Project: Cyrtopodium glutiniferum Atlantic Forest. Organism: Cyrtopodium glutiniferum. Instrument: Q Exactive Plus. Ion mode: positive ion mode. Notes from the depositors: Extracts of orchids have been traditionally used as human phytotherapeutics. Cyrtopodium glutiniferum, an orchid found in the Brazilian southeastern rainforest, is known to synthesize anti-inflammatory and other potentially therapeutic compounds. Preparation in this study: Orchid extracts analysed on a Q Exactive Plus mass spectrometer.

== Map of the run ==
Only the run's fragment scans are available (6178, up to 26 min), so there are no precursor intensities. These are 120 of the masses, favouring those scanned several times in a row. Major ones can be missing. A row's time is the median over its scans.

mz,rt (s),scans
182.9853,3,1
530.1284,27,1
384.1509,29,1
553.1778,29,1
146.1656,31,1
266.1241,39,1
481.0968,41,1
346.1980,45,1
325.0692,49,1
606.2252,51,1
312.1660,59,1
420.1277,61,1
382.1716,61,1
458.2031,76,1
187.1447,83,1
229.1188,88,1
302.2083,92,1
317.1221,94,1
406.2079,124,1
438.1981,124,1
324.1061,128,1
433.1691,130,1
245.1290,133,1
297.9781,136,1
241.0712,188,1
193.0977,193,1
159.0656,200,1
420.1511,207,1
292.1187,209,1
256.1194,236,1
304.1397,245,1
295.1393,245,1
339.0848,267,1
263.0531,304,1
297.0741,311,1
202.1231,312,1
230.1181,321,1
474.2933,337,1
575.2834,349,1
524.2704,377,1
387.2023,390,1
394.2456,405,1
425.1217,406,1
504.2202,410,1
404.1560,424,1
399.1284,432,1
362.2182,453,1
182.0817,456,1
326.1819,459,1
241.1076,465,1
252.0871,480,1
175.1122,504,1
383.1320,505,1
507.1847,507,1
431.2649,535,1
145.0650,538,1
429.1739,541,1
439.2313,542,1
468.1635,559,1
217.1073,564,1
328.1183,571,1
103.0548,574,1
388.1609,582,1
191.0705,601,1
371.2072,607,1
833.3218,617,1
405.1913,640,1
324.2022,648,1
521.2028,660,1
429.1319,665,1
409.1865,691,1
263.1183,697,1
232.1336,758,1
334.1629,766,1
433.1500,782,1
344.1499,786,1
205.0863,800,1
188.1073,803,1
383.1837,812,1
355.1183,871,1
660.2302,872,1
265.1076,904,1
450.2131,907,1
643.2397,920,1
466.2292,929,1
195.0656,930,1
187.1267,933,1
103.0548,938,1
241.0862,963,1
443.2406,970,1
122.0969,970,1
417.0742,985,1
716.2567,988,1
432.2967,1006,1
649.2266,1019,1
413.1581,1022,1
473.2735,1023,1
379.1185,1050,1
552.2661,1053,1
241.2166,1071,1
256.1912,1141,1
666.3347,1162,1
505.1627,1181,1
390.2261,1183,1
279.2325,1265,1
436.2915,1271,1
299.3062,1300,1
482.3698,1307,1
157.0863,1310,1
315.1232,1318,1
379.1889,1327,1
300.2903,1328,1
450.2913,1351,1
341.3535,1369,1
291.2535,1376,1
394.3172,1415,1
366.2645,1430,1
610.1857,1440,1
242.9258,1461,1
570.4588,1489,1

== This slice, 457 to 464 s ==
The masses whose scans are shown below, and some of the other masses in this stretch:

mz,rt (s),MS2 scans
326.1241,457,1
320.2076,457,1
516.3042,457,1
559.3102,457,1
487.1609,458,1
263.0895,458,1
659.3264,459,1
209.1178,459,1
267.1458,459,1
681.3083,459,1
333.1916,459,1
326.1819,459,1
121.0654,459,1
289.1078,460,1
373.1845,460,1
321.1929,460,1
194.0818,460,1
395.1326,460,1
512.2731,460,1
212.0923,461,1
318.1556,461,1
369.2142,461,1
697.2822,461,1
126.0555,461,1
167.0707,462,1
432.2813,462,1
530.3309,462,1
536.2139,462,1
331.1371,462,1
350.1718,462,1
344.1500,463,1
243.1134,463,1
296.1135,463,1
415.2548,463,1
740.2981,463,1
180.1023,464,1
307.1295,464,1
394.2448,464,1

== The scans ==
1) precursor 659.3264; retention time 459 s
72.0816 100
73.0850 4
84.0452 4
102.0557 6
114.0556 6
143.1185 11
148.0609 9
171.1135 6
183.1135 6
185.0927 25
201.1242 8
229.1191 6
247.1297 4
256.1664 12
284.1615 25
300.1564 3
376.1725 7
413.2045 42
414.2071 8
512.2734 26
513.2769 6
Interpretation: C28H47N6O12+; most likely C28H46N6O12 as [M+H]+. No structure assigned. Class: Carboxylic acids and derivatives.
Chance of each structure for C28H46N6O12 [M+H]+: CC(=O)NC(C)C(=O)NC(C)C(=O)NC(C(=O)NC(CCC(=O)O)C(=O)NC(C(=O)NC(CCC(=O)O)C(=O)O)C(C)C)C(C)C (in silico) (0.12) | none of these (0.88)
Fragment ions: 72.0816 C4H10N+ | 102.0557 C4H8NO2+ | 114.0556 C5H8NO2+ | 143.1185 C7H15N2O+ | 148.0609 C5H10NO4+ | 171.1135 C8H15N2O2+ | 183.1135 C9H15N2O2+ | 185.0927 C8H13N2O3+ | 201.1242 C9H17N2O3+ | 229.1191 C10H17N2O4+ | 247.1297 C10H19N2O5+ | 256.1664 C12H22N3O3+ | 284.1615 C13H22N3O4+

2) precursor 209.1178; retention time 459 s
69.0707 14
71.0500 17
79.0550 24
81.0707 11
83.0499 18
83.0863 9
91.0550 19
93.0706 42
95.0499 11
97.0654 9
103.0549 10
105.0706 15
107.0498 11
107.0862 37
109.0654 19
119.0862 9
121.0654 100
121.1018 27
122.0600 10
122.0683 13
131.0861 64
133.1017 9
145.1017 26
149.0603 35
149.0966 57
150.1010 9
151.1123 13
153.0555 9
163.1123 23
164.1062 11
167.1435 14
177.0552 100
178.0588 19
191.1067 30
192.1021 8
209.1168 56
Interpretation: Neutral losses: H2O to 191.1067, CH2O2 to 163.1123, C2H4O2 to 149.0966, CH2O2 + H2O to 145.1017. By mass alone: 163.1123 C11H15O+, 153.0555 C8H9O3+, 151.1123 C10H15O+, 149.0966 C10H13O+, 145.1017 C11H13+, 133.1017 C10H13+, 131.0861 C10H11+, 121.1018 C9H13+, 121.0654 C8H9O+, 119.0862 C9H11+, 109.0654 C7H9O+, 107.0862 C8H11+, 107.0498 C7H7O+, 105.0706 C8H9+, 103.0549 C8H7+, 97.0654 C6H9O+, 95.0499 C6H7O+, 93.0706 C7H9+, 91.0550 C7H7+, 83.0863 C6H11+, 83.0499 C5H7O+, 81.0707 C6H9+, 79.0550 C6H7+, 71.0500 C4H7O+, 69.0707 C5H9+. Commonly read as 91.0550 (benzyl or tropylium), though other structures fit. No formula scored well. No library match.

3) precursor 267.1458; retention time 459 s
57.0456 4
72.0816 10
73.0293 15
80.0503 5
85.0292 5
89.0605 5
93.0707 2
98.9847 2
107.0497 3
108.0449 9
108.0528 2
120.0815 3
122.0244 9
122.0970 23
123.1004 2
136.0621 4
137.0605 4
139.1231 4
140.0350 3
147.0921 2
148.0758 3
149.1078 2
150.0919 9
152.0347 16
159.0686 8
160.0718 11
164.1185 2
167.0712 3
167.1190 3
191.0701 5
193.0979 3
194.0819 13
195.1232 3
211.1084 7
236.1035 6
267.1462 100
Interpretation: Formula C12H18N4O3 ([M+H]+), rings plus double bonds: 6. No structure assigned.
Fragment ions: 57.0456 C2H5N2+ | 72.0816 C4H10N+ | 73.0293 C3H5O2+ | 80.0503 C5H6N+ | 85.0292 C4H5O2+ | 93.0707 C7H9+ | 107.0497 C7H7O+ | 108.0449 C6H6NO+ | 120.0815 C8H10N+ | 122.0244 C6H4NO2+ | 122.0970 C8H12N+ | 137.0605 C8H9O2+ | 139.1231 C8H15N2+ | 140.0350 C6H6NO3+ | 147.0921 C9H11N2+ | 148.0758 C9H10NO+ | 149.1078 C9H13N2+ | 150.0919 C9H12NO+ | 152.0347 C7H6NO3+ | 159.0686 C10H9NO+• | 160.0718 C5H10N3O3+ | 164.1185 C9H14N3+ | 167.0712 C9H11O3+ | 167.1190 C9H15N2O+ | 191.0701 C9H9N3O2+• | 193.0979 C10H13N2O2+ (loss of C2H6N2O) | 194.0819 C10H12NO3+ (loss of C2H7N3) | 211.1084 C10H15N2O3+ (loss of C2H4N2) | 236.1035 C11H14N3O3+ (loss of CH5N) | 267.1462 C12H19N4O3+ precursor

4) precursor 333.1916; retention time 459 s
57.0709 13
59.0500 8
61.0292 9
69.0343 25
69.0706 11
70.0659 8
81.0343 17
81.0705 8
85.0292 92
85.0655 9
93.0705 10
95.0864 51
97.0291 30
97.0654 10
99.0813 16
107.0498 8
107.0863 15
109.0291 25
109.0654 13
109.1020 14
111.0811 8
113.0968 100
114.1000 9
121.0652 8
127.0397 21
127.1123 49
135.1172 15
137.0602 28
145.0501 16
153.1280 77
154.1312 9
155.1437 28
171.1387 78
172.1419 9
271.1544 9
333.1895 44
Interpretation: The ion is C16H29O7+.
Fragment ions: 57.0709 C4H9+ | 59.0500 C3H7O+ | 61.0292 C2H5O2+ | 69.0343 C4H5O+ | 69.0706 C5H9+ | 81.0343 C5H5O+ | 81.0705 C6H9+ | 85.0292 C4H5O2+ | 85.0655 C5H9O+ | 93.0705 C7H9+ | 95.0864 C7H11+ | 97.0291 C5H5O2+ | 97.0654 C6H9O+ | 99.0813 C6H11O+ | 107.0498 C7H7O+ | 107.0863 C8H11+ | 109.0291 C6H5O2+ | 109.0654 C7H9O+ | 109.1020 C8H13+ | 111.0811 C7H11O+ | 113.0968 C7H13O+ | 121.0652 C8H9O+ | 127.0397 C6H7O3+ | 127.1123 C8H15O+ | 135.1172 C10H15+ | 137.0602 C8H9O2+ | 145.0501 C6H9O4+ | 153.1280 C10H17O+ | 155.1437 C10H19O+ | 171.1387 C10H19O2+ | 333.1895 C16H29O7+ precursor

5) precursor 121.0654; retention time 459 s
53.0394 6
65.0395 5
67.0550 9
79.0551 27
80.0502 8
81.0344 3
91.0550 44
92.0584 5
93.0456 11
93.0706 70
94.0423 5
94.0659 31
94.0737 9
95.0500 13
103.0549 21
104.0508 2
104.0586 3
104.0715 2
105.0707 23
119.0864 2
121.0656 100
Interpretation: The ion is C8H9O+.
Fragment ions: 53.0394 C4H5+ (loss of C4H4O) | 65.0395 C5H5+ (loss of C3H4O) | 67.0550 C5H7+ (loss of C3H2O) | 79.0551 C6H7+ (loss of C2H2O) | 81.0344 C5H5O+ (loss of C3H4) | 91.0550 C7H7+ (loss of CH2O) | 93.0706 C7H9+ (loss of CO) | 95.0500 C6H7O+ (loss of C2H2) | 103.0549 C8H7+ (loss of H2O) | 121.0656 C8H9O+ precursor

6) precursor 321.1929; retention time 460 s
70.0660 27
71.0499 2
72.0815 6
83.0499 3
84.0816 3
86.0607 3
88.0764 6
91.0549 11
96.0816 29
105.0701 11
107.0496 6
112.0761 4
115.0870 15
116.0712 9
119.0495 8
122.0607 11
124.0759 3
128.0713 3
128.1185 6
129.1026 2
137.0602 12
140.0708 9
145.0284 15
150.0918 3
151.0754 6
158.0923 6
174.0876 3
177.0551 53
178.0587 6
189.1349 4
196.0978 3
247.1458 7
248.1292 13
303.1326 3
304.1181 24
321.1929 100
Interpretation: Ion formula probably C16H25N4O3+. This ion alone may not settle the call.
Fragment ions: 70.0660 C4H8N+ | 71.0499 C4H7O+ | 72.0815 C4H10N+ | 83.0499 C5H7O+ | 84.0816 C5H10N+ | 86.0607 C4H8NO+ | 88.0764 C4H10NO+ | 91.0549 C7H7+ | 96.0816 C6H10N+ | 105.0701 C8H9+ | 107.0496 C7H7O+ | 112.0761 C6H10NO+ | 115.0870 C5H11N2O+ | 116.0712 C5H10NO2+ | 119.0495 C8H7O+ | 122.0607 C7H8NO+ | 124.0759 C7H10NO+ | 128.0713 C6H10NO2+ | 128.1185 C6H14N3+ | 129.1026 C6H13N2O+ | 137.0602 C8H9O2+ | 140.0708 C7H10NO2+ | 145.0284 C9H5O2+ | 150.0918 C9H12NO+ | 151.0754 C9H11O2+ | 174.0876 C6H12N3O3+ | 177.0551 C10H9O3+ | 189.1349 C7H17N4O2+ | 196.0978 C10H14NO3+ | 247.1458 C14H19N2O2+ (loss of C2H6N2O) | 248.1292 C14H18NO3+ (loss of C2H7N3) | 321.1929 C16H25N4O3+ precursor

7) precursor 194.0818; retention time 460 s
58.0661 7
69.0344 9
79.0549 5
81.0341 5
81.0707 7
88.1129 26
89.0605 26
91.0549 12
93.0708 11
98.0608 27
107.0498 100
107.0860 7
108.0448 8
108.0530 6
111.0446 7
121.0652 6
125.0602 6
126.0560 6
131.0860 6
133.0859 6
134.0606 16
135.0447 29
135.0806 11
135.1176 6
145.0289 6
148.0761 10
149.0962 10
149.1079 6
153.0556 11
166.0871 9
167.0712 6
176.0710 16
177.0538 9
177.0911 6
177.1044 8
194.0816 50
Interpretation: The ion is C10H12NO3+.
Fragment ions: 58.0661 C3H8N+ | 69.0344 C4H5O+ | 79.0549 C6H7+ | 81.0341 C5H5O+ | 81.0707 C6H9+ | 89.0605 C4H9O2+ | 91.0549 C7H7+ | 93.0708 C7H9+ | 98.0608 C5H8NO+ (loss of C5H4O2) | 107.0498 C7H7O+ (loss of C3H5NO2) | 107.0860 C8H11+ (loss of C2HNO3) | 108.0448 C6H6NO+ (loss of C4H6O2) | 111.0446 C6H7O2+ (loss of C4H5NO) | 121.0652 C8H9O+ (loss of C2H3NO2) | 125.0602 C7H9O2+ (loss of C3H3NO) | 126.0560 C6H8NO2+ (loss of C4H4O) | 134.0606 C8H8NO+ (loss of C2H4O2) | 135.0447 C8H7O2+ (loss of C2H5NO) | 135.0806 C9H11O+ (loss of CHNO2) | 145.0289 C9H5O2+ | 148.0761 C9H10NO+ (loss of CH2O2) | 153.0556 C8H9O3+ (loss of C2H3N) | 166.0871 C9H12NO2+ (loss of CO) | 167.0712 C9H11O3+ (loss of HCN) | 176.0710 C10H10NO2+ (loss of H2O) | 194.0816 C10H12NO3+ precursor

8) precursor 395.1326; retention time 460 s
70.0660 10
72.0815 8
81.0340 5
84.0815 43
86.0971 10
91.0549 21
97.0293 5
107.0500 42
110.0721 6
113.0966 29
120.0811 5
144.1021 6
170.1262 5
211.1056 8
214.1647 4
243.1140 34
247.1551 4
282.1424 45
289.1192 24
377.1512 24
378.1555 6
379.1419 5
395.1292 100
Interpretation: By mass alone: 120.0811 C8H10N+, 113.0966 C7H13O+, 110.0721 C5H8N3+, 107.0500 C7H7O+, 97.0293 C5H5O2+, 91.0549 C7H7+, 86.0971 C5H12N+, 84.0815 C5H10N+, 81.0340 C5H5O+, 72.0815 C4H10N+, 70.0660 C4H8N+. Commonly read as 91.0549 (benzyl or tropylium), 86.0971 (leucine or isoleucine immonium), 84.0815 (lysine or pipecolate immonium), though other structures fit. No formula scored well. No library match.

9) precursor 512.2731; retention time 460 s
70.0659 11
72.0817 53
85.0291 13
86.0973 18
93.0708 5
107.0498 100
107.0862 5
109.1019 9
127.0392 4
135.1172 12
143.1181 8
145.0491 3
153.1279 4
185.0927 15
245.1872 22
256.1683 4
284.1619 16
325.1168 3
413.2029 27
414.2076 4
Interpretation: By mass alone: 135.1172 C10H15+, 109.1019 C8H13+, 107.0862 C8H11+, 107.0498 C7H7O+, 86.0973 C5H12N+, 85.0291 C4H5O2+, 70.0659 C4H8N+. Commonly read as 86.0973 (leucine or isoleucine immonium), though other structures fit. No formula scored well. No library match.

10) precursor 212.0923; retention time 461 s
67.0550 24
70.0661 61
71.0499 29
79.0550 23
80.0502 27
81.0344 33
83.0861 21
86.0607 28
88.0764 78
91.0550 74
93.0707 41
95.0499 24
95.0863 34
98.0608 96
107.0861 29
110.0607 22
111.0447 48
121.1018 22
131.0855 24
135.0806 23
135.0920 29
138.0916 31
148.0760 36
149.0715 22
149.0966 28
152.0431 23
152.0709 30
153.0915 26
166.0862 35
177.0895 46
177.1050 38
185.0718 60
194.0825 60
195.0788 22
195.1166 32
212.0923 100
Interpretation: The ion is C10H14NO4+.
Fragment ions: 67.0550 C5H7+ | 70.0661 C4H8N+ | 71.0499 C4H7O+ | 79.0550 C6H7+ | 80.0502 C5H6N+ | 81.0344 C5H5O+ | 83.0861 C6H11+ | 86.0607 C4H8NO+ | 88.0764 C4H10NO+ | 91.0550 C7H7+ | 93.0707 C7H9+ | 95.0499 C6H7O+ | 95.0863 C7H11+ | 98.0608 C5H8NO+ | 107.0861 C8H11+ | 110.0607 C6H8NO+ | 111.0447 C6H7O2+ | 121.1018 C9H13+ (loss of CHNO4) | 135.0806 C9H11O+ (loss of CH3NO3) | 138.0916 C8H12NO+ (loss of C2H2O3) | 148.0760 C9H10NO+ (loss of CH2O2 + H2O) | 152.0709 C8H10NO2+ (loss of C2H4O2) | 153.0915 C9H13O2+ (loss of CHNO2) | 166.0862 C9H12NO2+ (loss of CH2O2) | 194.0825 C10H12NO3+ (loss of H2O) | 212.0923 C10H14NO4+ precursor

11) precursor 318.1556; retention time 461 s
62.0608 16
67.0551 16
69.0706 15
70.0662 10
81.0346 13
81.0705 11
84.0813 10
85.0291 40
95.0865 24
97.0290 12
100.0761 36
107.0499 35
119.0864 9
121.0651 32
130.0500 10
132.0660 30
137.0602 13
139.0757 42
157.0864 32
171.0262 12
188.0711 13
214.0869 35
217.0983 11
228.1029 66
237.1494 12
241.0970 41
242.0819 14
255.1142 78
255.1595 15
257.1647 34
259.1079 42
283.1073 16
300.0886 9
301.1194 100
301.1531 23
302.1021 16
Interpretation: Ion formula probably C14H24NO7+.
Fragment ions: 67.0551 C5H7+ | 69.0706 C5H9+ | 81.0346 C5H5O+ | 81.0705 C6H9+ | 85.0291 C4H5O2+ | 95.0865 C7H11+ | 97.0290 C5H5O2+ | 107.0499 C7H7O+ | 119.0864 C9H11+ | 121.0651 C8H9O+ | 137.0602 C8H9O2+ | 139.0757 C8H11O2+ | 157.0864 C8H13O3+ | 188.0711 C11H10NO2+ | 214.0869 C13H12NO2+ | 228.1029 C14H14NO2+ | 301.1531 C14H23NO6+•

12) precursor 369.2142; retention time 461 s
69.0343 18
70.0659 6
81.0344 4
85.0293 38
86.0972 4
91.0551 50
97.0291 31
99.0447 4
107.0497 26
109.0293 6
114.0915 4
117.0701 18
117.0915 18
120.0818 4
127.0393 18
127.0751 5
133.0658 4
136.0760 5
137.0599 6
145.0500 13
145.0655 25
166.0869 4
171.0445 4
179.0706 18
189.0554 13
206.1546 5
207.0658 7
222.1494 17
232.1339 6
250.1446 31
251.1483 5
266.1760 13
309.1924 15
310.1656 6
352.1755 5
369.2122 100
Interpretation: By mass alone: 136.0760 C8H10NO+, 127.0393 C6H7O3+, 120.0818 C8H10N+, 117.0915 C6H13O2+, 117.0701 C9H9+, 114.0915 C6H12NO+, 109.0293 C6H5O2+, 107.0497 C7H7O+, 99.0447 C5H7O2+, 97.0291 C5H5O2+, 91.0551 C7H7+, 86.0972 C5H12N+, 85.0293 C4H5O2+, 81.0344 C5H5O+, 70.0659 C4H8N+, 69.0343 C4H5O+. Commonly read as 91.0551 (benzyl or tropylium), though other structures fit. Tentative formulas, best first: C17H29N4O5+ 0.39. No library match.

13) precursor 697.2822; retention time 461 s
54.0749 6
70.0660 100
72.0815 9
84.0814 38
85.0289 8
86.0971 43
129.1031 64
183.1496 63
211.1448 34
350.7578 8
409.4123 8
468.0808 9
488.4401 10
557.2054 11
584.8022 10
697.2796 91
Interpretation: Elutes with scan 1, and together they fit one molecule, C28H46N6O12, as [M+H]+ there and [M+K]+ here. From this scan alone: By mass alone: 129.1031 C6H13N2O+, 86.0971 C5H12N+, 85.0289 C4H5O2+, 84.0814 C5H10N+, 72.0815 C4H10N+. Commonly read as 86.0971 (leucine or isoleucine immonium), 84.0814 (lysine or pipecolate immonium), though other structures fit. No formula scored well. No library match.

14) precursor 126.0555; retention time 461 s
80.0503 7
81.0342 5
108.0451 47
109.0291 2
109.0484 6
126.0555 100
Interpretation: The ion is C6H8NO2+.
Fragment ions: 80.0503 C5H6N+ (loss of CH2O2) | 81.0342 C5H5O+ (loss of CH3NO) | 108.0451 C6H6NO+ (loss of H2O) | 109.0291 C6H5O2+ (loss of NH3) | 126.0555 C6H8NO2+ precursor

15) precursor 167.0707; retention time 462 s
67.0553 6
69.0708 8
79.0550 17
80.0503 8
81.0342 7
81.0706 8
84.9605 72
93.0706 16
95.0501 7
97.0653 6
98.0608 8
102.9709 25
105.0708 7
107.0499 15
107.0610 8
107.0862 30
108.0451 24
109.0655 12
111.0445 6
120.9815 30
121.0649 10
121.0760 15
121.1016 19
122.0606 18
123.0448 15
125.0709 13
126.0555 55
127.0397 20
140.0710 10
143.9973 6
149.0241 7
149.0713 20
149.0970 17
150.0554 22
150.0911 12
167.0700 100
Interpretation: Ion formula probably C9H11O3+. Some main peaks are unassigned, so the spectrum may be mixed.

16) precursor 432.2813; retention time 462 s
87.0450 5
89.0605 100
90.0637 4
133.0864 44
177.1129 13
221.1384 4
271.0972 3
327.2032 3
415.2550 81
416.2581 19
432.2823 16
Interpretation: [M+NH4]+ of C18H38O10, probably Nonaethylene glycol, OCCOCCOCCOCCOCCOCCOCCOCCOCCO. Class: Organooxygen compounds.
Chance of each structure for C18H38O10 [M+NH4]+: Nonaethylene glycol, OCCOCCOCCOCCOCCOCCOCCOCCOCCO (0.86) | none of these (0.14)
Fragment ions: 87.0450 C4H7O2+ | 89.0605 C4H9O2+ from *CCOCCO | 133.0864 C6H13O3+ from *CCOCCOCCO | 177.1129 C8H17O4+ from *CCOCCOCCOCCO | 415.2550 C18H39O10+ (loss of NH3) | 432.2823 C18H42NO10+ precursor

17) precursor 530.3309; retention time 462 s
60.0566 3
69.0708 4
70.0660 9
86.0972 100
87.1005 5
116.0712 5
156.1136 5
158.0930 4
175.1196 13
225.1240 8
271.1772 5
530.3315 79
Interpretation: The ion is C23H44N7O7+.
Fragment ions: 69.0708 C5H9+ | 70.0660 C4H8N+ | 86.0972 C5H12N+ | 116.0712 C5H10NO2+ | 156.1136 C7H14N3O+ | 158.0930 C6H12N3O2+ | 175.1196 C6H15N4O2+ | 225.1240 C11H17N2O3+ | 271.1772 C12H23N4O3+ | 530.3315 C23H44N7O7+ precursor

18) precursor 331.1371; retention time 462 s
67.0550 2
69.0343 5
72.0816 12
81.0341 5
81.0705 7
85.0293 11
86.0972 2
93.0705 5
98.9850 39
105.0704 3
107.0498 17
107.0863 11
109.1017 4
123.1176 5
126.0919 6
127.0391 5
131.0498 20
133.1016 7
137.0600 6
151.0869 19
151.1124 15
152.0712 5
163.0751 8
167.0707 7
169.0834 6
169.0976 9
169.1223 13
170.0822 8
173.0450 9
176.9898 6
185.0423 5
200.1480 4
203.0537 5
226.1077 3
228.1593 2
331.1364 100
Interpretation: C13H24NaO8+; most likely C13H24O8 as [M+Na]+. No structure assigned. This scan alone may not settle the call.
Fragment ions: 67.0550 C5H7+ | 69.0343 C4H5O+ | 81.0341 C5H5O+ | 81.0705 C6H9+ | 85.0293 C4H5O2+ | 93.0705 C7H9+ | 105.0704 C8H9+ | 107.0498 C7H7O+ | 107.0863 C8H11+ | 109.1017 C8H13+ | 123.1176 C9H15+ | 127.0391 C6H7O3+ | 131.0498 C9H7O+ | 133.1016 C10H13+ | 137.0600 C8H9O2+ | 151.1124 C10H15O+ | 167.0707 C9H11O3+ | 169.1223 C10H17O2+ | 173.0450 C7H9O5+ | 185.0423 C6H10NaO5+ | 203.0537 C6H12NaO6+ | 331.1364 C13H24NaO8+ precursor

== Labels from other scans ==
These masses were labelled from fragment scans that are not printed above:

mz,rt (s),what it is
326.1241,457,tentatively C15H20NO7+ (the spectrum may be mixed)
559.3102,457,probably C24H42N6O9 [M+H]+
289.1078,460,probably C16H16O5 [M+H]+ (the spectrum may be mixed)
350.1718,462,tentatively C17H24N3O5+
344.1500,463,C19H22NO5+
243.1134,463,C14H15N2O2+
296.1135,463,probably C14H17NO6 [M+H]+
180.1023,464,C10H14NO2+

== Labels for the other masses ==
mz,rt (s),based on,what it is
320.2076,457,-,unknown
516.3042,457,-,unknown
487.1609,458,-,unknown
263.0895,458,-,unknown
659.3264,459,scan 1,probably C28H46N6O12 [M+H]+
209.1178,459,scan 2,unknown
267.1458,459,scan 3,probably C12H18N4O3 [M+H]+
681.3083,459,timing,probably [M+Na]+ of the molecule that gives 659.3264 (C28H46N6O12)
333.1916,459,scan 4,C16H29O7+
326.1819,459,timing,probably [M+NH4]+ of the molecule that gives 331.1371 (C13H24O8)
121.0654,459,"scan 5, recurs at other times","C8H9O+ (perhaps background, or a peak's tail)"
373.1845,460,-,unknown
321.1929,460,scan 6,tentatively C16H25N4O3+
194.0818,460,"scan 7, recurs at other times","C10H12NO3+ (perhaps background, or a peak's tail)"
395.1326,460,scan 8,unknown
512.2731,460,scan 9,unknown
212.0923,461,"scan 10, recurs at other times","C10H14NO4+ (perhaps background, or a peak's tail)"
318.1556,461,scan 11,tentatively C14H24NO7+
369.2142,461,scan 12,unknown
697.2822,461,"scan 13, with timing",probably [M+K]+ of the molecule that gives 659.3264 (C28H46N6O12)
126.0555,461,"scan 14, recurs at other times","C6H8NO2+ (perhaps background, or a peak's tail)"
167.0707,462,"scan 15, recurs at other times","tentatively C9H11O3+ (the spectrum may be mixed) (perhaps background, or a peak's tail)"
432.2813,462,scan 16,"likely Nonaethylene glycol, C18H38O10 [M+NH4]+, usually a lab contaminant"
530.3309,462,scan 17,C23H44N7O7+
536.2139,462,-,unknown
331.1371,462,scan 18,probably C13H24O8 [M+Na]+
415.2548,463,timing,"probably [M+H]+ of the molecule that gives 432.2813 (likely Nonaethylene glycol), usually a lab contaminant"
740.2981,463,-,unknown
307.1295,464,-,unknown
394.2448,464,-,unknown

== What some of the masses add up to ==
- At 459 s, 3 masses probably come from one molecule, C28H46N6O12: 659.3264 [M+H]+, 681.3083 [M+Na]+ and 697.2822 [M+K]+.
- At 462 s, 2 masses probably come from one molecule, likely Nonaethylene glycol (C18H38O10), usually a lab contaminant: 432.2813 [M+NH4]+ and 415.2548 [M+H]+.
- At 462 s, 2 masses probably come from one molecule, C13H24O8: 331.1371 [M+Na]+ and 326.1819 [M+NH4]+.